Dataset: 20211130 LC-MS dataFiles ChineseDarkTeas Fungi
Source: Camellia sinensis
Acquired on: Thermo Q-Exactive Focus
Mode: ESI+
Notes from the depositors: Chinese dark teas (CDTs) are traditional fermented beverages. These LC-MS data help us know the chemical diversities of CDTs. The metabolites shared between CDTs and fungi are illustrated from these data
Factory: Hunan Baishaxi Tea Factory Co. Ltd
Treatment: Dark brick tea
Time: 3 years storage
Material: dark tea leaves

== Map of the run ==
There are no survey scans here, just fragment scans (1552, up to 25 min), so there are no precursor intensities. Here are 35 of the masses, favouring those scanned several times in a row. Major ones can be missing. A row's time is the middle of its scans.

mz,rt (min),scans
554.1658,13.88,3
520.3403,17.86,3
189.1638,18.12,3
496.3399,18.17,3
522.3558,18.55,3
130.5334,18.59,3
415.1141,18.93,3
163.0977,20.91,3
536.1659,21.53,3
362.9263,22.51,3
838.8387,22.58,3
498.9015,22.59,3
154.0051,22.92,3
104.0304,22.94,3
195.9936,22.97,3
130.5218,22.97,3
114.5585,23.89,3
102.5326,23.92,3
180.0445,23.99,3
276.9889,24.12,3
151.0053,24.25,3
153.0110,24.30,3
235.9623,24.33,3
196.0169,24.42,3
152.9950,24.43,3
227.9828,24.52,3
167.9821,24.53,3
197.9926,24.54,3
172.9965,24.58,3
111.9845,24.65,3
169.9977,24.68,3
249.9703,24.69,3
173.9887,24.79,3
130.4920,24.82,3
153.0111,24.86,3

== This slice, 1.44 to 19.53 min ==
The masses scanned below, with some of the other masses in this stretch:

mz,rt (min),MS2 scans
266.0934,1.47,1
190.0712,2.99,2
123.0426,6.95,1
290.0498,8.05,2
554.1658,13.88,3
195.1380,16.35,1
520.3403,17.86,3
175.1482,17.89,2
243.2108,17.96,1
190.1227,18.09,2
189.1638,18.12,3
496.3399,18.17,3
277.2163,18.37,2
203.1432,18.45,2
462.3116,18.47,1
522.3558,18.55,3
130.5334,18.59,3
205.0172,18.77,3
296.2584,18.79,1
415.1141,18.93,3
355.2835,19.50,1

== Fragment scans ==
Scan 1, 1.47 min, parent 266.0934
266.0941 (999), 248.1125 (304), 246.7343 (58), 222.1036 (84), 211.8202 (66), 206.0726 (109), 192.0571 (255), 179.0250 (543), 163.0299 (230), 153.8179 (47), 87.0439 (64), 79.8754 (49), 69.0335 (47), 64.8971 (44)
Tentatively S-methyl-ergothioneine, CSc1ncc(CC(C(=O)[O-])[N+](C)(C)C)[nH]1 (C10H17N3O2S, [M+Na]+). Likely class: Carboxylic acids and derivatives. Another ion of the same compound would help confirm this.
Peak assignments: m/z 69.0335 C4H5O+; m/z 87.0439 C4H7O2+; m/z 163.0299 C6H8N2NaS+; m/z 179.0250 C6H8N2NaOS+ loss of C4H9NO; m/z 192.0571 C7H11N3NaS+ loss of C3H6O2; m/z 206.0726 C8H13N3NaS+ loss of C2H4O2; m/z 222.1036 C9H17N3NaS+ loss of CO2; m/z 266.0941 C10H17N3NaO2S+ (precursor)

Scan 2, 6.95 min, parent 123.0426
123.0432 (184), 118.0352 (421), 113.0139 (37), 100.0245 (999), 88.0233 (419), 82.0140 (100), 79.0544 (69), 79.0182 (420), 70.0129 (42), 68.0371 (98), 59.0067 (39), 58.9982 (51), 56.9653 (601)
Fragments with one fitting formula: 79.0544 C6H7+, 79.0182 C5H3O+.

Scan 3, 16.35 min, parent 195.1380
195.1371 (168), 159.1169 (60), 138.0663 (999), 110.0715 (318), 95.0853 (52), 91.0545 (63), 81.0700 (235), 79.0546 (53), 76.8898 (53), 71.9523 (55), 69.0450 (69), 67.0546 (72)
Best ion formula, uncertain: C12H19O2+. The call may need more than this one scan.

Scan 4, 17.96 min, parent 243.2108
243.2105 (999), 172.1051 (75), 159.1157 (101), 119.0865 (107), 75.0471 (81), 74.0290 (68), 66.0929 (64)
Ion formula C18H27+; adduct and structure open. A better scan would help confirm this.

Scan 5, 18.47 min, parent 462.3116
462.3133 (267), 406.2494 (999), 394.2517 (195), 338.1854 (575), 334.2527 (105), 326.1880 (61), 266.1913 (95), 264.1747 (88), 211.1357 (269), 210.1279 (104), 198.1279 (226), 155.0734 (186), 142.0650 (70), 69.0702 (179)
[M+H]+ of C29H39N3O2, probably echinulin, C=CC(C)(C)c1[nH]c2c(CC=C(C)C)cc(CC=C(C)C)cc2c1CC1N=C(O)C(C)N=C1O.
Possible structures for C29H39N3O2 [M+H]+ (probability): echinulin, C=CC(C)(C)c1[nH]c2c(CC=C(C)C)cc(CC=C(C)C)cc2c1CC1N=C(O)C(C)N=C1O: 88%; other: 12%
Peak assignments: m/z 69.0702 C5H9+; m/z 142.0650 C10H8N+; m/z 155.0734 C11H9N+•; m/z 198.1279 C14H16N+; m/z 210.1279 C15H16N+; m/z 211.1357 C15H17N+•; m/z 264.1747 C19H22N+; m/z 266.1913 C19H24N+; m/z 334.2527 C24H32N+; m/z 406.2494 C25H32N3O2+ loss of C4H8; m/z 462.3133 C29H40N3O2+ (precursor)

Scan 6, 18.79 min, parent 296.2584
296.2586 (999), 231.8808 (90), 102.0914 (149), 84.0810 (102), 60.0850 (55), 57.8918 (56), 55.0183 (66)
Best ion formula, uncertain: C18H34NO2+.
Peak assignments: m/z 55.0183 C3H3O+; m/z 84.0810 C5H10N+; m/z 102.0914 C5H12NO+; m/z 296.2586 C18H34NO2+ (precursor)

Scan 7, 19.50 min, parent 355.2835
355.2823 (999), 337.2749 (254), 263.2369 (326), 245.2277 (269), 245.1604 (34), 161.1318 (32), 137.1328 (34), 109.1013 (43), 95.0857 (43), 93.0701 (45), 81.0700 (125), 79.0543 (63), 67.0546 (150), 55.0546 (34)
Fragments with one fitting formula: 137.1328 C10H17+, 109.1013 C8H13+, 95.0857 C7H11+, 93.0701 C7H9+, 81.0700 C6H9+, 79.0543 C6H7+, 67.0546 C5H7+, 55.0546 C4H7+.

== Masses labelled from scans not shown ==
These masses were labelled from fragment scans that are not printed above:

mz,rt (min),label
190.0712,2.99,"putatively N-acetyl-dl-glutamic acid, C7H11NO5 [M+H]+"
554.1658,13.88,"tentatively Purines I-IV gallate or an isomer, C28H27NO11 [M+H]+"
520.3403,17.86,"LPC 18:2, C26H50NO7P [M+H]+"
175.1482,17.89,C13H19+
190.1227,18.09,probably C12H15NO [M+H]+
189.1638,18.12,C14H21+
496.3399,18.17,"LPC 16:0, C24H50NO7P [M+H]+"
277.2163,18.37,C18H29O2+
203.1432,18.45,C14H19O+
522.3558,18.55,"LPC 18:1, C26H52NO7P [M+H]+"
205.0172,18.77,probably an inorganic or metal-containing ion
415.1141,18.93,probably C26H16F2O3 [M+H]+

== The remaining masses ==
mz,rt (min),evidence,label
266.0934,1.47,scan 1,"tentatively S-methyl-ergothioneine, C10H17N3O2S [M+Na]+"
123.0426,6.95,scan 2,unknown
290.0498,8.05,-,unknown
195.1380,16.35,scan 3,tentatively C12H19O2+
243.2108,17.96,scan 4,probably C18H27+
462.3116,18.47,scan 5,"likely echinulin, C29H39N3O2 [M+H]+"
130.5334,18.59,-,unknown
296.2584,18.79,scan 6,tentatively C18H34NO2+
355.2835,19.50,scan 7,unknown